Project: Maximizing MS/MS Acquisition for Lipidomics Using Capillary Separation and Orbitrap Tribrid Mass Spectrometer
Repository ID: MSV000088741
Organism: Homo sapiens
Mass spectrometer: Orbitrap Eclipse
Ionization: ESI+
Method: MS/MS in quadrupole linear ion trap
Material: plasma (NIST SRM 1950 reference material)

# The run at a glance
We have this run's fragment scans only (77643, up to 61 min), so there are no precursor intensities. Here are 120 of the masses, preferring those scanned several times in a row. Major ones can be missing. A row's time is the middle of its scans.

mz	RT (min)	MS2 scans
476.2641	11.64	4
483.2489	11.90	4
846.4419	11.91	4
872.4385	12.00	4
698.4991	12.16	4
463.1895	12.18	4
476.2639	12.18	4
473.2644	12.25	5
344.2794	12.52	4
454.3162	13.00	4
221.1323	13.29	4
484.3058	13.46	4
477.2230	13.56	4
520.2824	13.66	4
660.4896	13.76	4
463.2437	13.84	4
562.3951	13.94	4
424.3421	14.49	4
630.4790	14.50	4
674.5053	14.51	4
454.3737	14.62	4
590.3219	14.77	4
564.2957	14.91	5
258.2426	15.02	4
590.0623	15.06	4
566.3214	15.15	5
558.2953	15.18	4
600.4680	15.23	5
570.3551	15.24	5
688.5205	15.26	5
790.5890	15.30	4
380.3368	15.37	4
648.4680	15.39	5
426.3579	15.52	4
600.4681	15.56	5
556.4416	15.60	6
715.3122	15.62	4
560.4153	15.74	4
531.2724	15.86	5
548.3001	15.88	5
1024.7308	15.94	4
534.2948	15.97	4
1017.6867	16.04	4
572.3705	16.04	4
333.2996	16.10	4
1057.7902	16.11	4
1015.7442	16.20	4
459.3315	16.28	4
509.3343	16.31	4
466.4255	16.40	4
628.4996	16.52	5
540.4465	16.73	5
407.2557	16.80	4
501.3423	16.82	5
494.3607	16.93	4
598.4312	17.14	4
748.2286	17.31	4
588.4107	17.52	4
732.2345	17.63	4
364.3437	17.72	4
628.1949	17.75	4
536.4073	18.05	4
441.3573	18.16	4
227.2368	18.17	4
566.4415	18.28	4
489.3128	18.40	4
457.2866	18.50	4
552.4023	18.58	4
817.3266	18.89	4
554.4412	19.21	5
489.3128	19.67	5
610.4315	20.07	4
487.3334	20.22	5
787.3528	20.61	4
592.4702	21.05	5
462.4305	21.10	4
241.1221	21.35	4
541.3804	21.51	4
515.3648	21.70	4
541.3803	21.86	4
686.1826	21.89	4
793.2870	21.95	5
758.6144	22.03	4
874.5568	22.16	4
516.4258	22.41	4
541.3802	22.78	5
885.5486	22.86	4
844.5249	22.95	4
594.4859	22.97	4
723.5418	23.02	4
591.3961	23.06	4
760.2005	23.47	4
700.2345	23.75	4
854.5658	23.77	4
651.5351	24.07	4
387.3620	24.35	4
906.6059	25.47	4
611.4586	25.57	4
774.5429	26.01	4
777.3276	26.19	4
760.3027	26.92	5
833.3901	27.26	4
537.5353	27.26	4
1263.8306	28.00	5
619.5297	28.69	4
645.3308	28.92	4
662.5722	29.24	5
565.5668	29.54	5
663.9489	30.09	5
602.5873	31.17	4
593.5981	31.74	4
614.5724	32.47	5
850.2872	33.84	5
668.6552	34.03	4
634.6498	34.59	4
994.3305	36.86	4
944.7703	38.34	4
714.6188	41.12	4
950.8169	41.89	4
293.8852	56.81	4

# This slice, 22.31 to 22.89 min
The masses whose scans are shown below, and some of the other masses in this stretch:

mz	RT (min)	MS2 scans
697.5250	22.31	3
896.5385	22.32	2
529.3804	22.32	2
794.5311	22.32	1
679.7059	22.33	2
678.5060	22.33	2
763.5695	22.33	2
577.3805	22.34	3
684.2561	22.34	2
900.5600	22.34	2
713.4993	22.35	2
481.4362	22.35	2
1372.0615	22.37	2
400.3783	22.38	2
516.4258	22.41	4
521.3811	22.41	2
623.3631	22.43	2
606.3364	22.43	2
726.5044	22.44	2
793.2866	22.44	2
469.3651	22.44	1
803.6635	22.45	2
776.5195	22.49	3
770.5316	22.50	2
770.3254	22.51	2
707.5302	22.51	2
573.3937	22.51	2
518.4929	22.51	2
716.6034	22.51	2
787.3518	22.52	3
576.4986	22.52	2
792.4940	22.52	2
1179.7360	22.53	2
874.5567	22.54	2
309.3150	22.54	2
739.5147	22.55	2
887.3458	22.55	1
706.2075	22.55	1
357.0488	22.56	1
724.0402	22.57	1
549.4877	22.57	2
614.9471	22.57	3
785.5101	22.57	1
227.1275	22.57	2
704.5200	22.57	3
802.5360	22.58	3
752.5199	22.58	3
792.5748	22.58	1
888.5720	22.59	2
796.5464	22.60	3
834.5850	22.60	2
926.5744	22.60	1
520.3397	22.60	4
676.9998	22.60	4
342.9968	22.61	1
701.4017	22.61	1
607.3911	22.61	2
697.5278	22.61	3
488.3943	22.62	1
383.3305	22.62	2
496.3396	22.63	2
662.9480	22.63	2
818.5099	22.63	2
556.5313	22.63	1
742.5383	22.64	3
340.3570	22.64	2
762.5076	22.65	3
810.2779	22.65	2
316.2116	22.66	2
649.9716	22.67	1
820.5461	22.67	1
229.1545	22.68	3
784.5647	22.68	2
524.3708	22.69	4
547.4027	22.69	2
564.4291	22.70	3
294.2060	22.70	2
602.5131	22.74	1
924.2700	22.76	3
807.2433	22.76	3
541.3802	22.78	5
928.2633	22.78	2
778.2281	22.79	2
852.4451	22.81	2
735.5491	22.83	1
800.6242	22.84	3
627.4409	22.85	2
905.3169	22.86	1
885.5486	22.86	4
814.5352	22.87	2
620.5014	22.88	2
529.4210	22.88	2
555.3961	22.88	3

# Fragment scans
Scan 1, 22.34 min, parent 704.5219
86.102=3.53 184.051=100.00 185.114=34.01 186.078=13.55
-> A weak lead: PC 30:1, C38H74NO8P, [M+H]+. A better scan would help confirm this. Estimated probability 0.67.

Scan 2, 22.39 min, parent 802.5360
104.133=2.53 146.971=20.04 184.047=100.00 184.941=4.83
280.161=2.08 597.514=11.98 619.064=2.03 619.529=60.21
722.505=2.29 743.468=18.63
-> Ion formula probably C44H78NNaO8P+. A better scan would help confirm this.

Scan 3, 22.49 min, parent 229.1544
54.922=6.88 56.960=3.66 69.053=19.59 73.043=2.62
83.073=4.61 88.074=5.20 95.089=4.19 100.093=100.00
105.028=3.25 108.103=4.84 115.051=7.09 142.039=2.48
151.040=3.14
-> Ion formula probably C11H21N2O3+. A better scan would help confirm this. Much of the strong signal is not assigned to this ion.

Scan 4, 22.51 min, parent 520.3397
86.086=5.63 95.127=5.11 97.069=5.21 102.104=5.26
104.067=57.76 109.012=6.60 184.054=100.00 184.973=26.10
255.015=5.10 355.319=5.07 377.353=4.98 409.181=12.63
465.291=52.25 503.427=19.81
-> Ion formula probably C26H51NO7P+. A better scan would help confirm this.

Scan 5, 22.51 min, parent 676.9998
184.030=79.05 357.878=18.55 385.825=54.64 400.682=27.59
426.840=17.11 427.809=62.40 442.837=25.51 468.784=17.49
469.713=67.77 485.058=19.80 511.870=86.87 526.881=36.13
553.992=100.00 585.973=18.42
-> Reads as inorganic or metal-containing ion. Estimated probability 0.65.

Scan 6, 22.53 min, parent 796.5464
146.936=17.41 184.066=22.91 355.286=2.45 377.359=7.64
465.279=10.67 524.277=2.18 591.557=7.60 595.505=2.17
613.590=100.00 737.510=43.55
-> Composition C42H80NNaO9P+; not identified further. A better scan would help confirm this.

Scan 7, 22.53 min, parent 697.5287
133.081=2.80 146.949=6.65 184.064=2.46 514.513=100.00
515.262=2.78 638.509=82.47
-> Composition C37H75N2NaO6P+; not identified further. This ion alone may not settle the call.

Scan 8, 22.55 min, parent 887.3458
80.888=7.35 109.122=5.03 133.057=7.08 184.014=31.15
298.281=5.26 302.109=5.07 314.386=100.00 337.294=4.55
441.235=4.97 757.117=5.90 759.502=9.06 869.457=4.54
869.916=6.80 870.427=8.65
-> Ion formula probably C46H56NaO16+. Much of the strong signal is not assigned to this ion.

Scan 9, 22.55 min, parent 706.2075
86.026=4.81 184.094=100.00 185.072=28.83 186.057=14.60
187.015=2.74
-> Tentative formulas, best first: C27H42NNaO17P+ 0.14. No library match.

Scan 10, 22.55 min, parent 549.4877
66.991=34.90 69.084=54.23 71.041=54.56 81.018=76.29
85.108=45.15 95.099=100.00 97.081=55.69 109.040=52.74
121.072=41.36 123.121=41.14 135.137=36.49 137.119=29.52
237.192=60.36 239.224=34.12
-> Composition C35H65O4+; not identified further. A better scan would help confirm this.

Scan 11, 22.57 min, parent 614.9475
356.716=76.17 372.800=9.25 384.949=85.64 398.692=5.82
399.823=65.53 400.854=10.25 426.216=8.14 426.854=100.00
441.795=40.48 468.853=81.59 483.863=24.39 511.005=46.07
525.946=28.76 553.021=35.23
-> Reads as inorganic or metal-containing ion. Estimated probability 0.65.

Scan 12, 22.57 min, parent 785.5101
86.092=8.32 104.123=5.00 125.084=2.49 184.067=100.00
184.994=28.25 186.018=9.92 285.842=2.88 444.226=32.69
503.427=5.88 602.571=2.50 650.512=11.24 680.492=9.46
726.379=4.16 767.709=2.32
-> Ion formula probably C44H75NaO8P+. This ion alone may not settle the call. Much of the strong signal is not assigned to this ion.

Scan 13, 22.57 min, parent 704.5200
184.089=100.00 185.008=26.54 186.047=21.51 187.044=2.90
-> A weak lead: PC 30:1, C38H74NO8P, [M+H]+. A better scan would help confirm this. Estimated probability 0.61.

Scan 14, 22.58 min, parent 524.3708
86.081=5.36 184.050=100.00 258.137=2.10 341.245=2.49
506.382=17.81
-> Composition C26H55NO7P+; not identified further. A better scan would help confirm this.

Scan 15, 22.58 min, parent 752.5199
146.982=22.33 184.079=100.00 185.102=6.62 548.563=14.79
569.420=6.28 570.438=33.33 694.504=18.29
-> Composition C40H76NNaO8P+; not identified further. A better scan would help confirm this.

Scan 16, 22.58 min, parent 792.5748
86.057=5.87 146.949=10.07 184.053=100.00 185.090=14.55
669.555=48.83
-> Ion formula probably C42H83NO10P+.

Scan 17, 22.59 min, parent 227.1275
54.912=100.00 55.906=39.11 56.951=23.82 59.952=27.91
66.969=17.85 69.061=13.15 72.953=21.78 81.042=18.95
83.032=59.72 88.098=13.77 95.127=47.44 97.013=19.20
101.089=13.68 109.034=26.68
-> Composition C12H19O4+; not identified further. A better scan would help confirm this. Much of the strong signal is not assigned to this ion.

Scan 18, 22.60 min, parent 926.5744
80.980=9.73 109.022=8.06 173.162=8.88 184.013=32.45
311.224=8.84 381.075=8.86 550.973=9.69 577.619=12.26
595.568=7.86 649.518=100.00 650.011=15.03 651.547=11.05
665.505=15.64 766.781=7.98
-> Fragments are those of a phosphatidylinositol. Mass fits PI 40:7, C49H81O13P, as [M+NH4]+.
Peak assignments: 381.075 = C24H13O5+ | 649.518 = C43H69O4+ | 665.505 = C43H70O3P+

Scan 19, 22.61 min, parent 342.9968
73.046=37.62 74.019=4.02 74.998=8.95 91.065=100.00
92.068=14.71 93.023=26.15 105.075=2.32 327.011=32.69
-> Reads as siloxane background ion. A better scan would help confirm this. Estimated probability 0.93.

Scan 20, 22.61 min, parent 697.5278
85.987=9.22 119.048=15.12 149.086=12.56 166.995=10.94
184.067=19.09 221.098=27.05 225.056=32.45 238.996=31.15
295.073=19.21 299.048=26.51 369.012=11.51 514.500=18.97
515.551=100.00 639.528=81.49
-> Ion formula probably C37H75N2NaO6P+. A better scan would help confirm this.

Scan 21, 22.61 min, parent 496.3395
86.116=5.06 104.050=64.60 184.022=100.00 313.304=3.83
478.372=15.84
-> Composition C24H51NO7P+; not identified further. A better scan would help confirm this. Much of the strong signal is not assigned to this ion.

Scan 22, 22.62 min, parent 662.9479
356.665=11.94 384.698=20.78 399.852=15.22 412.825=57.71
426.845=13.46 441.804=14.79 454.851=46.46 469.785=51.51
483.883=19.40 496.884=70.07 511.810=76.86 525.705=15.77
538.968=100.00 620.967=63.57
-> Reads as inorganic or metal-containing ion. Estimated probability 0.65.

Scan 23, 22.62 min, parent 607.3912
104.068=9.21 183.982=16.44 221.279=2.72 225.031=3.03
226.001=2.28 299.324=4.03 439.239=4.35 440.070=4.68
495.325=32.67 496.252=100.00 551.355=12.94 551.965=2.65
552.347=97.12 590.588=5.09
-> Ion formula probably C38H56O4P+. A better scan would help confirm this.

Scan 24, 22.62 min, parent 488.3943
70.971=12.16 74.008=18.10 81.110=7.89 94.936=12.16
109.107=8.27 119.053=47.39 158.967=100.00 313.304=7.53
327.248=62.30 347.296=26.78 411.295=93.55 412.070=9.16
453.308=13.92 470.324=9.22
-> Ion formula probably C27H54NO6+. Much of the strong signal is not assigned to this ion.

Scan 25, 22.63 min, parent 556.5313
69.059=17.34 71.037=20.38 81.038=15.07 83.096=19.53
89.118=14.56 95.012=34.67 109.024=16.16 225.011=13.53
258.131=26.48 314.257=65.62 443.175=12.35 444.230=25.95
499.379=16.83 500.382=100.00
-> Formula: undetermined. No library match.

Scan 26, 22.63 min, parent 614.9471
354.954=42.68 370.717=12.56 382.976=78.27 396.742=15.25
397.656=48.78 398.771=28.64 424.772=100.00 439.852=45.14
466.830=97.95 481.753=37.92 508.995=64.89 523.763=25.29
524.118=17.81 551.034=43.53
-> Reads as inorganic or metal-containing ion. Estimated probability 0.65.

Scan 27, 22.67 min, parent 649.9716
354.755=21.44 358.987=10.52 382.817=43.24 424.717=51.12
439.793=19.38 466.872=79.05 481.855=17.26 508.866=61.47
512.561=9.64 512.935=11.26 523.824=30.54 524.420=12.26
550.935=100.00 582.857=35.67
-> Reads as inorganic or metal-containing ion. Estimated probability 0.65.

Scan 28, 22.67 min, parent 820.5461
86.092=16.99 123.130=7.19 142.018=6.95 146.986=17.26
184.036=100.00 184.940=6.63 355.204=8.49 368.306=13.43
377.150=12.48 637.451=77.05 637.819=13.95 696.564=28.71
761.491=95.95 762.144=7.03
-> A weak lead: PC 36:4;O, C44H80NO9P, [M+Na]+.

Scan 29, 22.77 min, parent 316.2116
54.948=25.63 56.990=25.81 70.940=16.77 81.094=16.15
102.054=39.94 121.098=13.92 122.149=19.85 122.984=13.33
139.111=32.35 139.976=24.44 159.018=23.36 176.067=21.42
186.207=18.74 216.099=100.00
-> Ion formula probably C16H30NO5+.

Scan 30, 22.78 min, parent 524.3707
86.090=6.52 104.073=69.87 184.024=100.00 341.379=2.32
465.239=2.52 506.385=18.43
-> Composition C26H55NO7P+; not identified further.

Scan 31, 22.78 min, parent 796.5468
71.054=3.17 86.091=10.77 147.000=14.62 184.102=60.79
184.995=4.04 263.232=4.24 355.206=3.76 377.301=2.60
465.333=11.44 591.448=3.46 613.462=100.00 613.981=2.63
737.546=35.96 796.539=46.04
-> Ion formula probably C42H80NNaO9P+. A better scan would help confirm this.

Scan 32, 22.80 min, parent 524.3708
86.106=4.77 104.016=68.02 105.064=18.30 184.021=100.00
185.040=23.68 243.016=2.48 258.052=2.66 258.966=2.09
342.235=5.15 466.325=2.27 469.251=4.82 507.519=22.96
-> Composition C26H55NO7P+; not identified further. A better scan would help confirm this. Much of the strong signal is not assigned to this ion.

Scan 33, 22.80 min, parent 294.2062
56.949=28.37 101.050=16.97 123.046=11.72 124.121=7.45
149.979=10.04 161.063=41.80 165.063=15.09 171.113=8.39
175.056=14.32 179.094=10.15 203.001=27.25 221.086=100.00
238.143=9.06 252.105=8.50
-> Ion formula probably C17H28NO3+. Much of the strong signal is not assigned to this ion.

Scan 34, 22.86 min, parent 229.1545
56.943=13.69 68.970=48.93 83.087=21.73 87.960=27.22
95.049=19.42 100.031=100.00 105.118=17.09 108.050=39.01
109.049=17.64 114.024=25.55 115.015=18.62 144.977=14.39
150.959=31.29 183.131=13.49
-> Ion formula probably C11H21N2O3+. A better scan would help confirm this.

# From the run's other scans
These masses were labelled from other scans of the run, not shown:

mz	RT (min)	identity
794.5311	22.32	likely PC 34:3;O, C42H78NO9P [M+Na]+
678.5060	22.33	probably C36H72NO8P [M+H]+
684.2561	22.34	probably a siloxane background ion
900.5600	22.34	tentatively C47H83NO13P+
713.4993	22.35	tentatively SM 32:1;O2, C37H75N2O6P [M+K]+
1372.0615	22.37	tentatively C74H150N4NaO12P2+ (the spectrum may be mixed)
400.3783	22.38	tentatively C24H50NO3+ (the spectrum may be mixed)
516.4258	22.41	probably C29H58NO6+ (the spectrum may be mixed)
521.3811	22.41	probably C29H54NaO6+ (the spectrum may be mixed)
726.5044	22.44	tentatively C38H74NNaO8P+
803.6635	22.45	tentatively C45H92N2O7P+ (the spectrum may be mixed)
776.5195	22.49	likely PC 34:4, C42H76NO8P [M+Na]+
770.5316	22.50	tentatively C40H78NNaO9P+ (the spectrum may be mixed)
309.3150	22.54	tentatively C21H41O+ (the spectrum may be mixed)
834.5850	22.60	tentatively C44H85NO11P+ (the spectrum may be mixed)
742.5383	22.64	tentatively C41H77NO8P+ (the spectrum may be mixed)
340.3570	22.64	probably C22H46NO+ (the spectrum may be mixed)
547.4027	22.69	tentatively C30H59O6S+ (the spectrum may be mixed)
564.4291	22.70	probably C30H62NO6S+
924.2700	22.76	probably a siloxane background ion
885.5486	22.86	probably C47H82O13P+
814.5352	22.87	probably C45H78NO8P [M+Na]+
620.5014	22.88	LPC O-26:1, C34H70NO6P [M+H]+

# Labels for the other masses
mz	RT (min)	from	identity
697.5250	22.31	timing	probably [M+Na]+ of the molecule that gives 713.4993 (tentatively SM 32:1;O2)
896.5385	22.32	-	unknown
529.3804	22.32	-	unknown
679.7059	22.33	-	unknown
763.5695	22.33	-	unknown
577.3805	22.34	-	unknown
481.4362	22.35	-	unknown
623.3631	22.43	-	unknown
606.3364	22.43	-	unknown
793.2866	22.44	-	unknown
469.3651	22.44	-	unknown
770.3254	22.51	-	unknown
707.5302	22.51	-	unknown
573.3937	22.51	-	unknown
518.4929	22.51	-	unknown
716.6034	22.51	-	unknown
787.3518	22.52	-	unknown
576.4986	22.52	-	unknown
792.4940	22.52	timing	probably [M+K]+ of the molecule that gives 776.5195 (likely PC 34:4)
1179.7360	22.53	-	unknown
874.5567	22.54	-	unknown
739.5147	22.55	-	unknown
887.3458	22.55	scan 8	tentatively C46H56NaO16+ (the spectrum may be mixed)
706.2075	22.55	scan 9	unknown
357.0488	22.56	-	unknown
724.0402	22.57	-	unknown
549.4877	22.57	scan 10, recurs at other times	probably C35H65O4+ (perhaps background, or a peak's tail)
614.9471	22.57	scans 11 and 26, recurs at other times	probably an inorganic or metal-containing ion (perhaps background, or a peak's tail)
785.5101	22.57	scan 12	tentatively C44H75NaO8P+ (the spectrum may be mixed)
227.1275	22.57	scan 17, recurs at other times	probably C12H19O4+ (the spectrum may be mixed) (perhaps background, or a peak's tail)
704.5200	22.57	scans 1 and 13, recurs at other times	tentatively PC 30:1, C38H74NO8P [M+H]+ (perhaps background, or a peak's tail)
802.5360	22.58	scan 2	tentatively C44H78NNaO8P+
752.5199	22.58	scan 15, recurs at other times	probably C40H76NNaO8P+ (perhaps background, or a peak's tail)
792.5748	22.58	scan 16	tentatively C42H83NO10P+
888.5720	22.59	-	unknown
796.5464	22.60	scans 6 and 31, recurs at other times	probably C42H80NNaO9P+ (perhaps background, or a peak's tail)
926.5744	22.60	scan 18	PI 40:7, C49H81O13P [M+NH4]+
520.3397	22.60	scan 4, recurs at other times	tentatively C26H51NO7P+ (perhaps background, or a peak's tail)
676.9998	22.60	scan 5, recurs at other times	probably an inorganic or metal-containing ion (perhaps background, or a peak's tail)
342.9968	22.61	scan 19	probably a siloxane background ion
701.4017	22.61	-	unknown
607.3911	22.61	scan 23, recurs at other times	tentatively C38H56O4P+ (perhaps background, or a peak's tail)
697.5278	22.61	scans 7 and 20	probably C37H75N2NaO6P+
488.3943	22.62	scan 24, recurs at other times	tentatively C27H54NO6+ (the spectrum may be mixed) (perhaps background, or a peak's tail)
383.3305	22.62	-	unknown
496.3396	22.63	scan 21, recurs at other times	probably C24H51NO7P+ (the spectrum may be mixed) (perhaps background, or a peak's tail)
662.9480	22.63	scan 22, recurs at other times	probably an inorganic or metal-containing ion (perhaps background, or a peak's tail)
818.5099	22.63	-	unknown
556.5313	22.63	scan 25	unknown
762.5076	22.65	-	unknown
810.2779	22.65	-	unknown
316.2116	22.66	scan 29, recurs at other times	tentatively C16H30NO5+ (perhaps background, or a peak's tail)
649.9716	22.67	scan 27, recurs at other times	probably an inorganic or metal-containing ion (perhaps background, or a peak's tail)
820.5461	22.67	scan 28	tentatively PC 36:4;O, C44H80NO9P [M+Na]+
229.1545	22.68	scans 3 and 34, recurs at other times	tentatively C11H21N2O3+ (the spectrum may be mixed) (perhaps background, or a peak's tail)
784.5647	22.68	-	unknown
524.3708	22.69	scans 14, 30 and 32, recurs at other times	probably C26H55NO7P+ (perhaps background, or a peak's tail)
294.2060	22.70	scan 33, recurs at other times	tentatively C17H28NO3+ (the spectrum may be mixed) (perhaps background, or a peak's tail)
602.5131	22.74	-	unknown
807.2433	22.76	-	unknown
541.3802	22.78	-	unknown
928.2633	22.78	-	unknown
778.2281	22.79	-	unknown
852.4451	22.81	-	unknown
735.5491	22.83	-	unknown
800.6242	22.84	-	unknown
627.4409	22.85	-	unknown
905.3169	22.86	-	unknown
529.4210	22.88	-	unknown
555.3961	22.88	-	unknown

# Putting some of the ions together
- At 22.35 min, 2 masses probably come from one molecule, tentatively SM 32:1;O2 (C37H75N2O6P): 713.4993 [M+K]+ and 697.5250 [M+Na]+.
- At 22.49 min, 2 masses probably come from one molecule, likely PC 34:4 (C42H76NO8P): 776.5195 [M+Na]+ and 792.4940 [M+K]+.